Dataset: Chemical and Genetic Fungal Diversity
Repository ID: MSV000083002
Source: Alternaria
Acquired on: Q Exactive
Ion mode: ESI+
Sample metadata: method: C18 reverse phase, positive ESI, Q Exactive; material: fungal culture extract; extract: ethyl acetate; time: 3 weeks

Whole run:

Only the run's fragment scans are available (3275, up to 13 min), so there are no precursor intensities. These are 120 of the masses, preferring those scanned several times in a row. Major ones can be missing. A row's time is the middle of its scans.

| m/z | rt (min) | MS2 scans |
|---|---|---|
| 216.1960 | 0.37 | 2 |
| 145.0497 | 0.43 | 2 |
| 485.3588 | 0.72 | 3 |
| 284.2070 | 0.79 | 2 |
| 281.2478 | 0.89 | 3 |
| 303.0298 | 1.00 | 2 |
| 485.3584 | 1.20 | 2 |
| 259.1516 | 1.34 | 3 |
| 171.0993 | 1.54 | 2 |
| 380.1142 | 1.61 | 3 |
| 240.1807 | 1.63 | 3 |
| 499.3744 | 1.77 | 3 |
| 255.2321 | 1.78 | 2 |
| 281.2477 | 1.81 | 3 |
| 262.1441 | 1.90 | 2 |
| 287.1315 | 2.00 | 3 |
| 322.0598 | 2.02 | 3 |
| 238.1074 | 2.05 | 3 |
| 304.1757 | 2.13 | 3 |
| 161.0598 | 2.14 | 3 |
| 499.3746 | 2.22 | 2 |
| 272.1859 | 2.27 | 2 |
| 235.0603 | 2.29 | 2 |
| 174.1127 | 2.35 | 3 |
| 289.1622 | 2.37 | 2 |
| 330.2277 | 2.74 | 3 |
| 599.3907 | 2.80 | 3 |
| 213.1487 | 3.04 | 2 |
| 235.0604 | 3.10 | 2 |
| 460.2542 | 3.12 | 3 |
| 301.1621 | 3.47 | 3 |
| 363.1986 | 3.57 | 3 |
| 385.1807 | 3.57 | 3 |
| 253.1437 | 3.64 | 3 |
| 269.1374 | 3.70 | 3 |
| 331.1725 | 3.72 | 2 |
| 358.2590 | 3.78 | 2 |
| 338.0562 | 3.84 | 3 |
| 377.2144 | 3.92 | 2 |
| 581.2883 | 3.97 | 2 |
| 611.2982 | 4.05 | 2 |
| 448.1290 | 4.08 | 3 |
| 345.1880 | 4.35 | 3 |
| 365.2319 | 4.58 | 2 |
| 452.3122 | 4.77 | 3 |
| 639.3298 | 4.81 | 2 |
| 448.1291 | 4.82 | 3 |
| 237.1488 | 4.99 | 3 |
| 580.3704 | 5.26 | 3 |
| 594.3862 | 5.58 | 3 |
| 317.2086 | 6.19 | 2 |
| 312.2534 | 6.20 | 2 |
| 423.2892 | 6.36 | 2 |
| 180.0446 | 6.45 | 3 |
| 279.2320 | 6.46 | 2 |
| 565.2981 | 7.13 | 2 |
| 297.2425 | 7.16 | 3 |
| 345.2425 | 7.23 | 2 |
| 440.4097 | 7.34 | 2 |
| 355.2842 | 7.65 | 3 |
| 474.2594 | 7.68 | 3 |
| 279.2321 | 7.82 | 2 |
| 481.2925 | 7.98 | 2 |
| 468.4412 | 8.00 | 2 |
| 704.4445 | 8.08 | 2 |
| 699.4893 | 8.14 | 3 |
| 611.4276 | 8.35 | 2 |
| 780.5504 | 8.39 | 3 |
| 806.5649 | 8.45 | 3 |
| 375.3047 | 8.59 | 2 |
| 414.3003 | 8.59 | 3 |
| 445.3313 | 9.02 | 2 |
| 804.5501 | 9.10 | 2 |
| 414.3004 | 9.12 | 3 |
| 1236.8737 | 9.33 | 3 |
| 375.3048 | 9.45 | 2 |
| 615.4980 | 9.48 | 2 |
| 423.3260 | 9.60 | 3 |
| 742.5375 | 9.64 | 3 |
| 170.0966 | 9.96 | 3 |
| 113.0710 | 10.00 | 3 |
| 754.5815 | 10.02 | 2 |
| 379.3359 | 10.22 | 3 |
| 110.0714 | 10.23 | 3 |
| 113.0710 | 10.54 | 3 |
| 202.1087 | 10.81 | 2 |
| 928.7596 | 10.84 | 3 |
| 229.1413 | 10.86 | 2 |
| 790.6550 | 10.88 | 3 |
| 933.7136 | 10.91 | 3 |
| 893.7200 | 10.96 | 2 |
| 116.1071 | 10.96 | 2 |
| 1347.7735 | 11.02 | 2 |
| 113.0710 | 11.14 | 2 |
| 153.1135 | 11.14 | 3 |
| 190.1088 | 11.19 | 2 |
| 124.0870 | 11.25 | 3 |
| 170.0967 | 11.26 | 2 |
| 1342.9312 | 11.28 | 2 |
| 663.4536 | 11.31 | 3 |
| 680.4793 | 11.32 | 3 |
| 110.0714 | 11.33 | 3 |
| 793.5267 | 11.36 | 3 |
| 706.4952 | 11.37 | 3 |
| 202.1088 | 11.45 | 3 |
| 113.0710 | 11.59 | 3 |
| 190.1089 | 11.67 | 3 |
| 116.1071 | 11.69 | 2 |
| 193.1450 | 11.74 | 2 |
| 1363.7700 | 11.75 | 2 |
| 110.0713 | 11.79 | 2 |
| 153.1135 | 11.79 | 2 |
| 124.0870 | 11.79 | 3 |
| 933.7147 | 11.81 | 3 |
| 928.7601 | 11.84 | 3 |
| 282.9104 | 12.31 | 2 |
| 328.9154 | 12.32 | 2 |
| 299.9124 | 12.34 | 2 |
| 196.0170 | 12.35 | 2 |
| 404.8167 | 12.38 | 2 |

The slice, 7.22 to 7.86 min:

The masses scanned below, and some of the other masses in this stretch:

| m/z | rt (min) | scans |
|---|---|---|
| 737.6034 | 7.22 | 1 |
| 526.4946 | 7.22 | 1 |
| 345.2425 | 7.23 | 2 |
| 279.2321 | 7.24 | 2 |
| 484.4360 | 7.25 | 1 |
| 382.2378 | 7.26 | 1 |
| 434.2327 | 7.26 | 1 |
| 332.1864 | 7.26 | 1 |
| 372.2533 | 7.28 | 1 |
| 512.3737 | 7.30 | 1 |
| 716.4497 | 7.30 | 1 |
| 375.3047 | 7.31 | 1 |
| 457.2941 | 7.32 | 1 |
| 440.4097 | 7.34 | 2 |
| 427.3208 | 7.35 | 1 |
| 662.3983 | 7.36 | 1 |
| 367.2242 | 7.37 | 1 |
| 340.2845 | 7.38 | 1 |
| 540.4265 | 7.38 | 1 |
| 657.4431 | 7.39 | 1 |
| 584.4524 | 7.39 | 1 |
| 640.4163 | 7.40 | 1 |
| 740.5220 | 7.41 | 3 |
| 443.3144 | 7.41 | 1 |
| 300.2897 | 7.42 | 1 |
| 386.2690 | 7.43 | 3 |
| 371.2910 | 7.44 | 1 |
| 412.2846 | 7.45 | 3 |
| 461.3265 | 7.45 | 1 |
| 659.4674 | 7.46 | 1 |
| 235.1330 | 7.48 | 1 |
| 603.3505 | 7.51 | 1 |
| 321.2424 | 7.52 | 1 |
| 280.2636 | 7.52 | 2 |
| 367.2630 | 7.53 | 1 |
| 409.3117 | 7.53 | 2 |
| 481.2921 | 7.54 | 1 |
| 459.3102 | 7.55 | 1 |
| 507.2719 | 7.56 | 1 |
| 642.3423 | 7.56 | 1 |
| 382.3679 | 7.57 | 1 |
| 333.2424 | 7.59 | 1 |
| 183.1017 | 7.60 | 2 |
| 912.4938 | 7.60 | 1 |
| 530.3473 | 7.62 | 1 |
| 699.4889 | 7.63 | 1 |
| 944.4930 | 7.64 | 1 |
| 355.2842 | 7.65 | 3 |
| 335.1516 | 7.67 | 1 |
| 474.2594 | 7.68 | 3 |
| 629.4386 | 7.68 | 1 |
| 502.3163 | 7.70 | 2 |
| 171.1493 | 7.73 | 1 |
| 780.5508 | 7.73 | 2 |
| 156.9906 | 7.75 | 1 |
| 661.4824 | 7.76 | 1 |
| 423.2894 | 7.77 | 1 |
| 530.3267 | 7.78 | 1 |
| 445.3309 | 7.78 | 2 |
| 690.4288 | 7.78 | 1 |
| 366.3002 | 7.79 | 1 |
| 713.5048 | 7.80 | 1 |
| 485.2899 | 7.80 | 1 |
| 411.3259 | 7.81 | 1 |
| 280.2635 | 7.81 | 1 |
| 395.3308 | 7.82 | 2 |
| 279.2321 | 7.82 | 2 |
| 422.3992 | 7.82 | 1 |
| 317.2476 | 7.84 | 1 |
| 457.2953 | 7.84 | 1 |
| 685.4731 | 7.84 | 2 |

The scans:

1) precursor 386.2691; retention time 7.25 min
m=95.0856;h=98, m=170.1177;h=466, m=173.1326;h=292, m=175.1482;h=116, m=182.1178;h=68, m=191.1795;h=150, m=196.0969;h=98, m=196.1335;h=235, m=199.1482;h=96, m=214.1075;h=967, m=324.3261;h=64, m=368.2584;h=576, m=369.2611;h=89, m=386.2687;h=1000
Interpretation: Likely formula C24H35NO3 ([M+H]+, ion C24H36NO3+).
Peak formulas, by exact mass: m/z 95.0856 C7H11+; m/z 170.1177 C9H16NO2+; m/z 173.1326 C13H17+; m/z 175.1482 C13H19+; m/z 182.1178 C10H16NO2+; m/z 191.1795 C14H23+; m/z 196.0969 C10H14NO3+; m/z 196.1335 C11H18NO2+; m/z 199.1482 C15H19+; m/z 368.2584 C24H34NO2+; m/z 386.2687 C24H36NO3+ precursor

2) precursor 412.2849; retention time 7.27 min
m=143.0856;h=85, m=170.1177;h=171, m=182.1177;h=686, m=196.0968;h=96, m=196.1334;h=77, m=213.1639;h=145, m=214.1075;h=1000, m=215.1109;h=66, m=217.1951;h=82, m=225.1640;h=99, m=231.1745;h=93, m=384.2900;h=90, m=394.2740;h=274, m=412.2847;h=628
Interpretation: Composition C26H38NO3+; not identified further. Likely class: Prenol lipids.
Peak formulas, by exact mass: m/z 143.0856 C11H11+; m/z 170.1177 C9H16NO2+; m/z 182.1177 C10H16NO2+; m/z 196.0968 C10H14NO3+; m/z 196.1334 C11H18NO2+; m/z 213.1639 C16H21+; m/z 217.1951 C16H25+; m/z 225.1640 C17H21+; m/z 231.1745 C16H23O+; m/z 384.2900 C25H38NO2+; m/z 394.2740 C26H36NO2+; m/z 412.2847 C26H38NO3+ precursor

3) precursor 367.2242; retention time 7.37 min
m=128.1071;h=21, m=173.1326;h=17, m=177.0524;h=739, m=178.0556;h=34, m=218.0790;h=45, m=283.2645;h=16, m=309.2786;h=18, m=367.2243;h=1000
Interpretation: Ion formula probably C22H32NaO3+. Likely class: Prenol lipids.
Peak formulas, by exact mass: m/z 177.0524 C8H10NaO3+; m/z 367.2243 C22H32NaO3+ precursor
Possible structures for C22H32O3 [M+Na]+ (probability): Tricycloalternarene 4a, COC1CCC(=O)C2=C1OC1(C)CC=C(C(C)CCC=C(C)C)C1C2: 0.19; Tricycloalternarene 4b, COC1CCC2=C(CC3C(C(C)CCC=C(C)C)=CCC3(C)O2)C1=O: 0.16; none of these: 0.65

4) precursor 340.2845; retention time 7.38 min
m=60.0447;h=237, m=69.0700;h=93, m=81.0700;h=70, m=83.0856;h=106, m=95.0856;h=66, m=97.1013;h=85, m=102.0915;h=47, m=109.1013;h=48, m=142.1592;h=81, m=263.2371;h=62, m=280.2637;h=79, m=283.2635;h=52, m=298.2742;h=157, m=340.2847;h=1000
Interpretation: Likely formula C20H37NO3 ([M+H]+, ion C20H38NO3+). Likely class: Fatty Acyls.
Peak formulas, by exact mass: m/z 60.0447 C2H6NO+; m/z 69.0700 C5H9+; m/z 81.0700 C6H9+; m/z 83.0856 C6H11+; m/z 95.0856 C7H11+; m/z 97.1013 C7H13+; m/z 102.0915 C5H12NO+; m/z 109.1013 C8H13+; m/z 142.1592 C9H20N+; m/z 263.2371 C18H31O+; m/z 280.2637 C18H34NO+; m/z 283.2635 C18H35O2+; m/z 298.2742 C18H36NO2+; m/z 340.2847 C20H38NO3+ precursor

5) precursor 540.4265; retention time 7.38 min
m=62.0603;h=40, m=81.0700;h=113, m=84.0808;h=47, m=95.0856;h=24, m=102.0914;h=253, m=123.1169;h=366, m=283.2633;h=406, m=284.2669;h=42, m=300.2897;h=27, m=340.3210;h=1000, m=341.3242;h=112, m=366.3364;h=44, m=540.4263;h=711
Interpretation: Composition C31H58NO6+; not identified further. Likely class: Fatty Acyls.
Peak formulas, by exact mass: m/z 62.0603 C2H8NO+; m/z 81.0700 C6H9+; m/z 84.0808 C5H10N+; m/z 102.0914 C5H12NO+; m/z 123.1169 C9H15+; m/z 283.2633 C18H35O2+; m/z 340.3210 C21H42NO2+; m/z 366.3364 C23H44NO2+; m/z 540.4263 C31H58NO6+ precursor

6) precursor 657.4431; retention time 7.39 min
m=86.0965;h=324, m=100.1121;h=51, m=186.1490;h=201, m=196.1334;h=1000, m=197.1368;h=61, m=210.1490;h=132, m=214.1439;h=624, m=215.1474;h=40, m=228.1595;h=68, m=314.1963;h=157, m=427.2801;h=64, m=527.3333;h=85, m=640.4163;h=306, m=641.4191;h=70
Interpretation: Neutral formula C33H57N3O9 ([M+NH4]+); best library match Enniatin B, SMILES CC(C)C1OC(=O)C(C(C)C)N(C)C(=O)C(C(C)C)OC(=O)C(C(C)C)N(C)C(=O)C(C(C)C)OC(=O)C(C(C)C)N(C)C1=O. Class: Organic acids and derivatives / Peptidomimetics.
Peak formulas, by exact mass: m/z 86.0965 C5H12N+; m/z 100.1121 C6H14N+; m/z 186.1490 C10H20NO2+; m/z 196.1334 C11H18NO2+; m/z 210.1490 C12H20NO2+; m/z 214.1439 C11H20NO3+; m/z 228.1595 C12H22NO3+; m/z 314.1963 C16H28NO5+; m/z 427.2801 C22H39N2O6+; m/z 527.3333 C27H47N2O8+; m/z 640.4163 C33H58N3O9+

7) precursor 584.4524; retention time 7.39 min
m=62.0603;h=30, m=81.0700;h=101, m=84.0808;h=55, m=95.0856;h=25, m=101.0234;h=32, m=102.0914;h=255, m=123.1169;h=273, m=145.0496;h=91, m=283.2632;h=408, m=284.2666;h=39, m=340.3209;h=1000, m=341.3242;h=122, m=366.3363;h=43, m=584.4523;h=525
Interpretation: Likely formula C33H61NO7 ([M+H]+, ion C33H62NO7+). Likely class: Fatty Acyls.
Peak formulas, by exact mass: m/z 81.0700 C6H9+; m/z 84.0808 C5H10N+; m/z 102.0914 C5H12NO+; m/z 123.1169 C9H15+; m/z 145.0496 C6H9O4+; m/z 283.2632 C18H35O2+; m/z 340.3209 C21H42NO2+; m/z 366.3363 C23H44NO2+; m/z 584.4523 C33H62NO7+ precursor
Possible structures for C33H61NO7 [M+H]+ (probability): CCCCCCCCCCCCCCCC(=O)OCCN1C(C)(C)CC(OC(=O)CCC(=O)OCCO)CC1(C)C (in silico): 0.19; none of these: 0.81

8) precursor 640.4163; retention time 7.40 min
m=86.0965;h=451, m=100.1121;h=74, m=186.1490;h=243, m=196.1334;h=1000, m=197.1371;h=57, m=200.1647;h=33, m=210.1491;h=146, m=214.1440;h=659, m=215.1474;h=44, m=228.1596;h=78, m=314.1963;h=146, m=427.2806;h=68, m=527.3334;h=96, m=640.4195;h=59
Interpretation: Comes out with scan 6, and the two masses fit one molecule, C33H57N3O9, as [M+NH4]+ there and [M+H]+ here. Putatively Enniatin B (C33H57N3O9, [M+H]+): CC(C)C1OC(=O)C(C(C)C)N(C)C(=O)C(C(C)C)OC(=O)C(C(C)C)N(C)C(=O)C(C(C)C)OC(=O)C(C(C)C)N(C)C1=O. Compound class: Peptidomimetics.
Peak formulas, by exact mass: m/z 86.0965 C5H12N+; m/z 186.1490 C10H20NO2+; m/z 196.1334 C11H18NO2+; m/z 214.1440 C11H20NO3+; m/z 314.1963 C16H28NO5+; m/z 427.2806 C22H39N2O6+; m/z 527.3334 C27H47N2O8+; m/z 640.4195 C33H58N3O9+ precursor

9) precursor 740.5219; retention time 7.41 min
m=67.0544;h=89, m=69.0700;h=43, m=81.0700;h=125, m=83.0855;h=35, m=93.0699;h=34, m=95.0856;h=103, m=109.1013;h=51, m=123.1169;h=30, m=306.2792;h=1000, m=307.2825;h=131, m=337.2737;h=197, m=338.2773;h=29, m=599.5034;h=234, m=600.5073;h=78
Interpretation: Likely formula C41H74NO8P ([M+H]+, ion C41H75NO8P+). Likely class: Glycerophospholipids.
Peak formulas, by exact mass: m/z 67.0544 C5H7+; m/z 69.0700 C5H9+; m/z 81.0700 C6H9+; m/z 95.0856 C7H11+; m/z 109.1013 C8H13+; m/z 306.2792 C20H36NO+; m/z 337.2737 C21H37O3+; m/z 599.5034 C39H67O4+

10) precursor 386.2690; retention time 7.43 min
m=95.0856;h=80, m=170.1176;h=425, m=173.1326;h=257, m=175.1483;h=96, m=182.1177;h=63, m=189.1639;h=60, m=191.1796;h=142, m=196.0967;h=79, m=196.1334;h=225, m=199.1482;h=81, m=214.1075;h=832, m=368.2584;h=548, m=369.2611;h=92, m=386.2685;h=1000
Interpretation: Likely formula C24H35NO3 ([M+H]+, ion C24H36NO3+).
Peak formulas, by exact mass: m/z 95.0856 C7H11+; m/z 170.1176 C9H16NO2+; m/z 173.1326 C13H17+; m/z 175.1483 C13H19+; m/z 182.1177 C10H16NO2+; m/z 189.1639 C14H21+; m/z 191.1796 C14H23+; m/z 196.0967 C10H14NO3+; m/z 196.1334 C11H18NO2+; m/z 199.1482 C15H19+; m/z 368.2584 C24H34NO2+; m/z 386.2685 C24H36NO3+ precursor

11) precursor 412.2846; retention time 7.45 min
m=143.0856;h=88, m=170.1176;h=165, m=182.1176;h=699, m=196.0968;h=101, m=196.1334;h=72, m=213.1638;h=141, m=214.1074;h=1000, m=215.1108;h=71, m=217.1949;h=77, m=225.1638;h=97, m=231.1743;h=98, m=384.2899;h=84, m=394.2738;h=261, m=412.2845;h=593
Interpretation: Composition C26H38NO3+; not identified further. Likely class: Prenol lipids.
Peak formulas, by exact mass: m/z 143.0856 C11H11+; m/z 170.1176 C9H16NO2+; m/z 182.1176 C10H16NO2+; m/z 196.0968 C10H14NO3+; m/z 196.1334 C11H18NO2+; m/z 213.1638 C16H21+; m/z 217.1949 C16H25+; m/z 225.1638 C17H21+; m/z 231.1743 C16H23O+; m/z 384.2899 C25H38NO2+; m/z 394.2738 C26H36NO2+; m/z 412.2845 C26H38NO3+ precursor

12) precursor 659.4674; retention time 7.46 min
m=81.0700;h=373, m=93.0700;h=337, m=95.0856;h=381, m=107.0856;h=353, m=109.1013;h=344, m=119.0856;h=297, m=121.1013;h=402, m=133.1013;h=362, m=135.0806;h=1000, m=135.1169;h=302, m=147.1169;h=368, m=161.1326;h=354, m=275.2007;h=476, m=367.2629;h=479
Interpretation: Ranked ion formulas (unconfirmed): C43H63O5+ 0.82. Top candidate: [M+H]+ of C43H62O5. Under C43H63O5+: fragment formulas: 367.2629 C25H35O2+, 275.2007 C18H27O2+, 161.1326 C12H17+, 147.1169 C11H15+, 135.1169 C10H15+, 135.0806 C9H11O+, 133.1013 C10H13+, 121.1013 C9H13+, 119.0856 C9H11+, 109.1013 C8H13+, 107.0856 C8H11+, 95.0856 C7H11+, 93.0700 C7H9+, 81.0700 C6H9+.

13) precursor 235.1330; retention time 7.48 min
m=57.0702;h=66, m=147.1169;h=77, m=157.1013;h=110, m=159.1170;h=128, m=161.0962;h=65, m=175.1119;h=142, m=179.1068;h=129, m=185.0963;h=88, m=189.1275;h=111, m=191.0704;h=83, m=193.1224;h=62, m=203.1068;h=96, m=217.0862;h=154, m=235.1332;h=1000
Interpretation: Likely formula C14H18O3 ([M+H]+, ion C14H19O3+). Likely class: Pyrans.
Peak formulas, by exact mass: m/z 57.0702 C4H9+; m/z 147.1169 C11H15+; m/z 157.1013 C12H13+; m/z 159.1170 C12H15+; m/z 161.0962 C11H13O+; m/z 175.1119 C12H15O+; m/z 179.1068 C11H15O2+; m/z 185.0963 C13H13O+; m/z 189.1275 C13H17O+; m/z 191.0704 C11H11O3+; m/z 193.1224 C12H17O2+; m/z 203.1068 C13H15O2+; m/z 235.1332 C14H19O3+ precursor
Possible structures for C14H18O3 [M+H]+ (probability): Phomenin B, CC=C(C)C=C(C)c1cc(OC)c(C)c(=O)o1: 0.28; CC=C(C)C=C(C)c1oc(=O)cc(OC)c1C: 0.14; CCC=C(C)C=Cc1cc(OC)c(C)c(=O)o1: 0.04; none of these: 0.54

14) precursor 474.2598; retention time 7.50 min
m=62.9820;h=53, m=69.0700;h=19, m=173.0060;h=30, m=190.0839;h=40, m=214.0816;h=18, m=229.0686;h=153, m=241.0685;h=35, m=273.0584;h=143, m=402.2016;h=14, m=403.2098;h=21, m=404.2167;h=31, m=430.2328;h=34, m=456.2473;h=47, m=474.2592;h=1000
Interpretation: Fragments with one fitting formula: 69.0700 C5H9+.

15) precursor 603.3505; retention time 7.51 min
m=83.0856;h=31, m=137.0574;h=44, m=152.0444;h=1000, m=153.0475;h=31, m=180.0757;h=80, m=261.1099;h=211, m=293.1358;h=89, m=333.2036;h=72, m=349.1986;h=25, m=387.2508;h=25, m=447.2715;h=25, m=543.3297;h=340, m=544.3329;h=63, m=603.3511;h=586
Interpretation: Ion formula probably C32H52NaO9+.
Peak formulas, by exact mass: m/z 137.0574 C6H10NaO2+; m/z 261.1099 C13H18NaO4+; m/z 293.1358 C14H22NaO5+; m/z 333.2036 C18H30NaO4+; m/z 543.3297 C30H48NaO7+; m/z 603.3511 C32H52NaO9+ precursor

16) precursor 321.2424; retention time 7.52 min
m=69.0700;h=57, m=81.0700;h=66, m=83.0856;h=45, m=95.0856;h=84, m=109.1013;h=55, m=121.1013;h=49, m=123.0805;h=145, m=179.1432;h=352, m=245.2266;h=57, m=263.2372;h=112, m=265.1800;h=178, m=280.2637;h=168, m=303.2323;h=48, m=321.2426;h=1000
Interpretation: Tentatively the lipid FA 20:4;O (C20H32O3, [M+H]+).
Peak formulas, by exact mass: m/z 69.0700 C5H9+; m/z 81.0700 C6H9+; m/z 83.0856 C6H11+; m/z 95.0856 C7H11+; m/z 109.1013 C8H13+; m/z 121.1013 C9H13+; m/z 123.0805 C8H11O+; m/z 179.1432 C12H19O+; m/z 245.2266 C18H29+; m/z 263.2372 C18H31O+; m/z 265.1800 C16H25O3+; m/z 303.2323 C20H31O2+; m/z 321.2426 C20H33O3+ precursor

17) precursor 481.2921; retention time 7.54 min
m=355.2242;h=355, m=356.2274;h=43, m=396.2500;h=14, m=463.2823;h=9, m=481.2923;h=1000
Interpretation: Likely formula C28H42O5 ([M+Na]+, ion C28H42NaO5+). Likely class: Prenol lipids.
Peak formulas, by exact mass: m/z 355.2242 C21H32NaO3+; m/z 481.2923 C28H42NaO5+ precursor

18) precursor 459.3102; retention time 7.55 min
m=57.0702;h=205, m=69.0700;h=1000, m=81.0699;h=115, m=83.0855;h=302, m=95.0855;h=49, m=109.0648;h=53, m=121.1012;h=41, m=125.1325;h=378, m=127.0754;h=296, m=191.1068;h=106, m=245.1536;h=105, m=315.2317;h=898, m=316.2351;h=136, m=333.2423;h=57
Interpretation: Comes out with scan 17, and together they fit one molecule, C28H42O5, as [M+Na]+ there and [M+H]+ here. [M+H]+ of C28H42O5; a weak lead is Chaxine B, CC(C)C(C)C=CC(C)C1CCC2C(=CC(=O)OC3(C)CCC(O)CC3=O)C(=O)CCC21C or something close to it. Likely class: Prenol lipids.
Peak formulas, by exact mass: m/z 57.0702 C4H9+; m/z 69.0700 C5H9+; m/z 81.0699 C6H9+; m/z 83.0855 C6H11+; m/z 95.0855 C7H11+; m/z 109.0648 C7H9O+; m/z 121.1012 C9H13+; m/z 125.1325 C9H17+; m/z 127.0754 C7H11O2+; m/z 191.1068 C12H15O2+; m/z 245.1536 C16H21O2+; m/z 315.2317 C21H31O2+; m/z 333.2423 C21H33O3+
Possible structures for C28H42O5 [M+H]+ (probability): Chaxine B, CC(C)C(C)C=CC(C)C1CCC2C(=CC(=O)OC3(C)CCC(O)CC3=O)C(=O)CCC21C: 0.38; CC(C)C(C)C=CC(C)C1CCC2C(=CC(=O)OC3CCC(C)(O)C(=O)C3)C(=O)CCC21C: 0.22; none of these: 0.40

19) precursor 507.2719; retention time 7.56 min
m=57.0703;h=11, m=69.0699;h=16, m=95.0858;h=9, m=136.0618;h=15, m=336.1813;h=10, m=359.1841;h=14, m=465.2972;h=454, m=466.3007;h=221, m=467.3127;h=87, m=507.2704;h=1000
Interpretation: Composition C29H40NaO6+; not identified further. Another ion of the same compound would help confirm this.

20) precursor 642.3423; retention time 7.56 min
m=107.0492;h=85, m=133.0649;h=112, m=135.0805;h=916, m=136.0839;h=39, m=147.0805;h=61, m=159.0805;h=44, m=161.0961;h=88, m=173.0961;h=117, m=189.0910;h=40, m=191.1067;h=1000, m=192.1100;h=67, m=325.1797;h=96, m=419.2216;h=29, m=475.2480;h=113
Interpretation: Likely CC(C)(c1ccc(OCC(O)COc2ccc(C(C)(C)c3ccc(OCC4CO4)cc3)cc2)cc1)c1ccc(OCC2CO2)cc1 (C39H44O7, [M+NH4]+). Likely class: Benzene and substituted derivatives.
Peak formulas, by exact mass: m/z 107.0492 C7H7O+; m/z 133.0649 C9H9O+; m/z 135.0805 C9H11O+; m/z 147.0805 C10H11O+; m/z 159.0805 C11H11O+; m/z 161.0961 C11H13O+; m/z 173.0961 C12H13O+; m/z 189.0910 C12H13O2+; m/z 191.1067 C12H15O2+ from *C(C)(C)c1ccc(OCC2CO2)cc1; m/z 325.1797 C21H25O3+; m/z 475.2480 C30H35O5+
Possible structures for C39H44O7 [M+NH4]+ (probability): CC(C)(c1ccc(OCC(O)COc2ccc(C(C)(C)c3ccc(OCC4CO4)cc3)cc2)cc1)c1ccc(OCC2CO2)cc1: 0.70; none of these: 0.30

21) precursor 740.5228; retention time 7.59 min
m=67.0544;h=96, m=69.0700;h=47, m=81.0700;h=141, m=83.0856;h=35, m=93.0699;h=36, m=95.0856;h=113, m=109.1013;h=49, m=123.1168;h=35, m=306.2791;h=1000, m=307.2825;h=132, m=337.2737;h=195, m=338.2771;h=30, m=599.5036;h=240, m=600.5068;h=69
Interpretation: Likely formula C41H74NO8P ([M+H]+, ion C41H75NO8P+). Likely class: Glycerophospholipids.
Peak formulas, by exact mass: m/z 67.0544 C5H7+; m/z 69.0700 C5H9+; m/z 81.0700 C6H9+; m/z 95.0856 C7H11+; m/z 109.1013 C8H13+; m/z 306.2791 C20H36NO+; m/z 337.2737 C21H37O3+; m/z 599.5036 C39H67O4+

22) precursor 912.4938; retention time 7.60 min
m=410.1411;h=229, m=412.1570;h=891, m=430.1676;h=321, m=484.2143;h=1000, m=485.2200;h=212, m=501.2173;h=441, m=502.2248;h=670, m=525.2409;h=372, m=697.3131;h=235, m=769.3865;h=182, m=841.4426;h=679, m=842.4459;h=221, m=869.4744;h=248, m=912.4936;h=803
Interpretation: Unknown.

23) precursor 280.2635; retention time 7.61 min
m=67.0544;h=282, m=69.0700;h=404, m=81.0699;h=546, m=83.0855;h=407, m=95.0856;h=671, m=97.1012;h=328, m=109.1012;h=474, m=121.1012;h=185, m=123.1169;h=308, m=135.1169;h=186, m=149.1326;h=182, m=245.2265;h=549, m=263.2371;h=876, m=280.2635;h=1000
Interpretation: Tentatively the lipid FA 18:2 amide (C18H33NO, [M+H]+).
Peak formulas, by exact mass: m/z 67.0544 C5H7+; m/z 69.0700 C5H9+; m/z 81.0699 C6H9+; m/z 83.0855 C6H11+; m/z 95.0856 C7H11+; m/z 97.1012 C7H13+; m/z 109.1012 C8H13+; m/z 121.1012 C9H13+; m/z 123.1169 C9H15+; m/z 135.1169 C10H15+; m/z 149.1326 C11H17+; m/z 245.2265 C18H29+; m/z 263.2371 C18H31O+; m/z 280.2635 C18H34NO+ precursor

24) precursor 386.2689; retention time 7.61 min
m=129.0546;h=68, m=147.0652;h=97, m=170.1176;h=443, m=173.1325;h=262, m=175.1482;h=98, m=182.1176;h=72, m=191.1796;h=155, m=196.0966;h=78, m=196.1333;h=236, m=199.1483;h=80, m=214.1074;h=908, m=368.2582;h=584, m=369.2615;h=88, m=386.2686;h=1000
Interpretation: Likely formula C24H35NO3 ([M+H]+, ion C24H36NO3+).
Peak formulas, by exact mass: m/z 129.0546 C6H9O3+; m/z 170.1176 C9H16NO2+; m/z 173.1325 C13H17+; m/z 175.1482 C13H19+; m/z 182.1176 C10H16NO2+; m/z 191.1796 C14H23+; m/z 196.0966 C10H14NO3+; m/z 196.1333 C11H18NO2+; m/z 199.1483 C15H19+; m/z 368.2582 C24H34NO2+; m/z 386.2686 C24H36NO3+ precursor

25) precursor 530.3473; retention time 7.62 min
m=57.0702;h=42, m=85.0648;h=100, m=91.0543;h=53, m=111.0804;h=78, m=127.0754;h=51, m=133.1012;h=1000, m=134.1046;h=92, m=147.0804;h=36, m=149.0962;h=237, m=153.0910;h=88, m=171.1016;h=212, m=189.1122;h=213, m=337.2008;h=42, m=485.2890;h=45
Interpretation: Likely formula C31H44O6 ([M+NH4]+, ion C31H48NO6+). Likely class: Benzene and substituted derivatives.
Peak formulas, by exact mass: m/z 57.0702 C4H9+; m/z 85.0648 C5H9O+; m/z 91.0543 C7H7+; m/z 111.0804 C7H11O+; m/z 127.0754 C7H11O2+; m/z 133.1012 C10H13+; m/z 149.0962 C10H13O+; m/z 153.0910 C9H13O2+; m/z 171.1016 C9H15O3+; m/z 189.1122 C9H17O4+; m/z 337.2008 C19H29O5+; m/z 485.2890 C29H41O6+

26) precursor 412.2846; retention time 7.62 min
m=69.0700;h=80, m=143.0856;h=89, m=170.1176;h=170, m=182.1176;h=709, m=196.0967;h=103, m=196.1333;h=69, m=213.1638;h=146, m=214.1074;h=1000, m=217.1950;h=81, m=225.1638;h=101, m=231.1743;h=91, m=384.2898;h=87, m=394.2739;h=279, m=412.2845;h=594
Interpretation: Composition C26H38NO3+; not identified further. Likely class: Prenol lipids.
Peak formulas, by exact mass: m/z 69.0700 C5H9+; m/z 143.0856 C11H11+; m/z 170.1176 C9H16NO2+; m/z 182.1176 C10H16NO2+; m/z 196.0967 C10H14NO3+; m/z 196.1333 C11H18NO2+; m/z 213.1638 C16H21+; m/z 217.1950 C16H25+; m/z 225.1638 C17H21+; m/z 231.1743 C16H23O+; m/z 384.2898 C25H38NO2+; m/z 394.2739 C26H36NO2+; m/z 412.2845 C26H38NO3+ precursor

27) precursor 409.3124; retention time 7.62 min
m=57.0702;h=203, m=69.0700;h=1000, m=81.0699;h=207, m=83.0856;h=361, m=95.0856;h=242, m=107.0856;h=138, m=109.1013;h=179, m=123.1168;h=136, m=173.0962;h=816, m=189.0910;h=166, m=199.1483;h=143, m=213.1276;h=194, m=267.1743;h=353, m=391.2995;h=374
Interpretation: Ion formula probably C28H41O2+.
Peak formulas, by exact mass: m/z 57.0702 C4H9+; m/z 69.0700 C5H9+; m/z 81.0699 C6H9+; m/z 83.0856 C6H11+; m/z 95.0856 C7H11+; m/z 107.0856 C8H11+; m/z 109.1013 C8H13+; m/z 123.1168 C9H15+; m/z 173.0962 C12H13O+; m/z 189.0910 C12H13O2+; m/z 199.1483 C15H19+; m/z 213.1276 C15H17O+; m/z 267.1743 C19H23O+; m/z 391.2995 C28H39O+

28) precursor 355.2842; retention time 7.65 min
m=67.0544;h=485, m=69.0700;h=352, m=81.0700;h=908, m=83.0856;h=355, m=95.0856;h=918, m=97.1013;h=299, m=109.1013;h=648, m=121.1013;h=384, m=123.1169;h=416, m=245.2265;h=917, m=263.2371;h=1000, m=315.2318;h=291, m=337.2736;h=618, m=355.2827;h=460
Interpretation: Likely formula C21H38O4 ([M+H]+, ion C21H39O4+).
Peak formulas, by exact mass: m/z 67.0544 C5H7+; m/z 69.0700 C5H9+; m/z 81.0700 C6H9+; m/z 83.0856 C6H11+; m/z 95.0856 C7H11+; m/z 97.1013 C7H13+; m/z 109.1013 C8H13+; m/z 121.1013 C9H13+; m/z 123.1169 C9H15+; m/z 245.2265 C18H29+; m/z 263.2371 C18H31O+; m/z 337.2736 C21H37O3+; m/z 355.2827 C21H39O4+ precursor

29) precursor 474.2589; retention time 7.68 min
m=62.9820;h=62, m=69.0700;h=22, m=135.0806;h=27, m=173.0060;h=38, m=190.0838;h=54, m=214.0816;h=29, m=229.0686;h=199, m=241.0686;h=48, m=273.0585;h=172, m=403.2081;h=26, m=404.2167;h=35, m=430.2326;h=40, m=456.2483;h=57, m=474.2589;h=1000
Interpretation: Ion formula probably C21H42NNaO7P+. This spectrum alone may not be enough to confirm it.

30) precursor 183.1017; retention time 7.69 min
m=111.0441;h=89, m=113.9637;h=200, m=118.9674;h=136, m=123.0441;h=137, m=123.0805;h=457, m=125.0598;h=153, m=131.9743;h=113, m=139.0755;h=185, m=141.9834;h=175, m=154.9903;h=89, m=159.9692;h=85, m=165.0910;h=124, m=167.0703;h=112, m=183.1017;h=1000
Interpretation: Likely formula C10H14O3 ([M+H]+, ion C10H15O3+).
Peak formulas, by exact mass: m/z 111.0441 C6H7O2+; m/z 123.0441 C7H7O2+; m/z 123.0805 C8H11O+; m/z 125.0598 C7H9O2+; m/z 139.0755 C8H11O2+; m/z 165.0910 C10H13O2+; m/z 167.0703 C9H11O3+; m/z 183.1017 C10H15O3+ precursor

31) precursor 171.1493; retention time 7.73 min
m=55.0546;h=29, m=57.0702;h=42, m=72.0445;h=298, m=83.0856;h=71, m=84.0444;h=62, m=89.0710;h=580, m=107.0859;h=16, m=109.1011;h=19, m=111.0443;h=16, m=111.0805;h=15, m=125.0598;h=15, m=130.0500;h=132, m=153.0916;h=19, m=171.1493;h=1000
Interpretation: Likely formula C9H18N2O ([M+H]+, ion C9H19N2O+).
Peak formulas, by exact mass: m/z 55.0546 C4H7+; m/z 57.0702 C4H9+; m/z 72.0445 C3H6NO+; m/z 83.0856 C6H11+; m/z 84.0444 C4H6NO+; m/z 89.0710 C3H9N2O+; m/z 171.1493 C9H19N2O+ precursor
Possible structures for C9H18N2O [M+H]+ (probability): 3-Cyclohexyl-1,1-dimethylurea, CN(C)C(=O)NC1CCCCC1: 0.14; none of these: 0.86

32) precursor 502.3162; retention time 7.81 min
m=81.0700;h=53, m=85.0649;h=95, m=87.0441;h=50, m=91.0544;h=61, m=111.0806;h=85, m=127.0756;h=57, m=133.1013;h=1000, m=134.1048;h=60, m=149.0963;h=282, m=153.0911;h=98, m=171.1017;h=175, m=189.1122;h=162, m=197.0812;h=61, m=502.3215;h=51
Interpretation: [M+NH4]+ of C29H40O6; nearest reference C(C)Cc1ccc(C2OC(CCC)C3OC(c4ccc(CCC)cc4)OC(C(O)CO)C3O2)cc1, or a close isomer. Class: Benzenoids > Benzene and substituted derivatives.
Peak formulas, by exact mass: m/z 85.0649 C5H9O+; m/z 91.0544 C7H7+; m/z 133.1013 C10H13+; m/z 149.0963 C10H13O+; m/z 153.0911 C9H13O2+; m/z 171.1017 C9H15O3+; m/z 189.1122 C9H17O4+; m/z 502.3215 C29H44NO6+ precursor

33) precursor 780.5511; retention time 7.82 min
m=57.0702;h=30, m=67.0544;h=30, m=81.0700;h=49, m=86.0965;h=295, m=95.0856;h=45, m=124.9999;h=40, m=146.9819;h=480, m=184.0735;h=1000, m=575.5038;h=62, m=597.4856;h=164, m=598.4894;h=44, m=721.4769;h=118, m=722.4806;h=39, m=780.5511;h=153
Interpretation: Composition C42H80NNaO8P+; not identified further. Likely class: Glycerophospholipids.
Peak formulas, by exact mass: m/z 81.0700 C6H9+; m/z 86.0965 C5H12N+; m/z 95.0856 C7H11+; m/z 146.9819 C2H5NaO4P+; m/z 575.5038 C37H67O4+; m/z 721.4769 C39H71NaO8P+; m/z 780.5511 C42H80NNaO8P+ precursor

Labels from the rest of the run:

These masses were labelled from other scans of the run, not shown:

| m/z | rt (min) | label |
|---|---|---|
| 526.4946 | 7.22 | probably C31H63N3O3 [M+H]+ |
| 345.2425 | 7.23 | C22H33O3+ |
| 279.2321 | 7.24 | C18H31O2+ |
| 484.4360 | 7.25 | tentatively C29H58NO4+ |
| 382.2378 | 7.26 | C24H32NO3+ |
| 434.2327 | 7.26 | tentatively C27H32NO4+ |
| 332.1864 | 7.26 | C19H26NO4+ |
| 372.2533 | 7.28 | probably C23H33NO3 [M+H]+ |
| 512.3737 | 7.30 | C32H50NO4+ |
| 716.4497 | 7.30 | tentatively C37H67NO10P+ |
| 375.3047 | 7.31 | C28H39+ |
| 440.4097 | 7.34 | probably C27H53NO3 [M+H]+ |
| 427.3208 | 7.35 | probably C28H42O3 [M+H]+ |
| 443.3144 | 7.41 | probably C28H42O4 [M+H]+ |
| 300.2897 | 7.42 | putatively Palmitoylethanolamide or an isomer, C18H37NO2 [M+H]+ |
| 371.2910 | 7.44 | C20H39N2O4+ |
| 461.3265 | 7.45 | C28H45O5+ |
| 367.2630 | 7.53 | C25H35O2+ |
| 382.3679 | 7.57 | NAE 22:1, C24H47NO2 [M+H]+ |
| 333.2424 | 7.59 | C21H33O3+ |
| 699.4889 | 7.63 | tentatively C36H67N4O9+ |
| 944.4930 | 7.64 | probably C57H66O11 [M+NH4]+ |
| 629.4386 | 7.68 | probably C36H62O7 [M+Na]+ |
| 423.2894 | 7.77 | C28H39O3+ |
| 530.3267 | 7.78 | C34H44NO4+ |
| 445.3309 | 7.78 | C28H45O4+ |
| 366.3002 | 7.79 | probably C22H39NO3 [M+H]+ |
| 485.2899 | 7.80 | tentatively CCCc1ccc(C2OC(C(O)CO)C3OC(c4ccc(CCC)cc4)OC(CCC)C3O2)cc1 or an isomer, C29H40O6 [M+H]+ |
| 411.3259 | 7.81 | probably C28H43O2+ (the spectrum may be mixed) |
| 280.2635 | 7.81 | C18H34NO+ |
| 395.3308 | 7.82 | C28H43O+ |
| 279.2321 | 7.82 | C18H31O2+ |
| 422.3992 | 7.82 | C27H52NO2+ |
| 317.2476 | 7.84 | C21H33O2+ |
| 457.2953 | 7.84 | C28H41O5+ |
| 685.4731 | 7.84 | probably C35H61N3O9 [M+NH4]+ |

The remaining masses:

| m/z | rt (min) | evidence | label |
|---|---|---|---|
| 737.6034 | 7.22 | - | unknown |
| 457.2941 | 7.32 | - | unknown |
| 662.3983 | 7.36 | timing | probably [M+Na]+ of the molecule that gives 640.4163 (putatively Enniatin B) |
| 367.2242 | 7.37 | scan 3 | tentatively C22H32NaO3+ |
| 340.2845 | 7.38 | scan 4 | probably C20H37NO3 [M+H]+ |
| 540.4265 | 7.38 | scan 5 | C31H58NO6+ |
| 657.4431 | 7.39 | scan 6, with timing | probably [M+NH4]+ of the molecule that gives 640.4163 (putatively Enniatin B) |
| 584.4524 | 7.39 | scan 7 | probably C33H61NO7 [M+H]+ |
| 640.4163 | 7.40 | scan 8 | putatively Enniatin B, C33H57N3O9 [M+H]+ |
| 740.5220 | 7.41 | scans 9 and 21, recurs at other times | probably C41H74NO8P [M+H]+ (perhaps background, or a peak's tail) |
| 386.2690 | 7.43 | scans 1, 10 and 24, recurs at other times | probably C24H35NO3 [M+H]+ (perhaps background, or a peak's tail) |
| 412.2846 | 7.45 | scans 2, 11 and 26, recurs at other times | C26H38NO3+ (perhaps background, or a peak's tail) |
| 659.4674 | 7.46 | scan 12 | unknown |
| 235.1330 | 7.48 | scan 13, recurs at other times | probably C14H18O3 [M+H]+ (perhaps background, or a peak's tail) |
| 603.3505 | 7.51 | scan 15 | tentatively C32H52NaO9+ |
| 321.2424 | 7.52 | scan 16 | tentatively FA 20:4;O, C20H32O3 [M+H]+ |
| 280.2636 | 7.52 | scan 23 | tentatively FA 18:2 amide, C18H33NO [M+H]+ |
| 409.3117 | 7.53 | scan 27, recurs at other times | tentatively C28H41O2+ (perhaps background, or a peak's tail) |
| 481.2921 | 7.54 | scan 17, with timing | probably [M+Na]+ of the molecule that gives 459.3102 (tentatively Chaxine B or an isomer) |
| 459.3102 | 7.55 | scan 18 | tentatively Chaxine B or an isomer, C28H42O5 [M+H]+ |
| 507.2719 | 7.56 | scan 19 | probably C29H40NaO6+ |
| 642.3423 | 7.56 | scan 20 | likely CC(C)(c1ccc(OCC(O)COc2ccc(C(C)(C)c3ccc(OCC4CO4)cc3)cc2)cc1)c1ccc(OCC2CO2)cc1, C39H44O7 [M+NH4]+, usually a lab contaminant |
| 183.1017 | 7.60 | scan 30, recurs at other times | probably C10H14O3 [M+H]+ (perhaps background, or a peak's tail) |
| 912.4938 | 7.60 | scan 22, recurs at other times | unknown (perhaps background, or a peak's tail) |
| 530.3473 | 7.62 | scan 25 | probably C31H44O6 [M+NH4]+ |
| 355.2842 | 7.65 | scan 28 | probably C21H38O4 [M+H]+ |
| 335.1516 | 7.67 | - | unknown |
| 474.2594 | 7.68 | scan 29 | tentatively C21H42NNaO7P+ |
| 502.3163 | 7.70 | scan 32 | tentatively CCCc1ccc(C2OC(C(O)CO)C3OC(c4ccc(CCC)cc4)OC(CCC)C3O2)cc1 or an isomer, C29H40O6 [M+NH4]+ |
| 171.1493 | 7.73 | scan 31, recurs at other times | probably C9H18N2O [M+H]+ (perhaps background, or a peak's tail) |
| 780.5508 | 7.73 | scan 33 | C42H80NNaO8P+ |
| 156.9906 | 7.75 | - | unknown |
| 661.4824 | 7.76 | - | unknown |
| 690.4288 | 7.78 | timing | probably [M+Na]+ of the molecule that gives 685.4731 (C35H61N3O9) |
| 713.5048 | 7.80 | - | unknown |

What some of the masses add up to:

- At 7.40 min, 3 masses probably come from one molecule, putatively Enniatin B (C33H57N3O9): 640.4163 [M+H]+, 662.3983 [M+Na]+ and 657.4431 [M+NH4]+.
- At 7.55 min, 2 masses probably come from one molecule, tentatively Chaxine B or an isomer (C28H42O5): 459.3102 [M+H]+ and 481.2921 [M+Na]+.
- At 7.84 min, 2 masses probably come from one molecule, C35H61N3O9: 685.4731 [M+NH4]+ and 690.4288 [M+Na]+.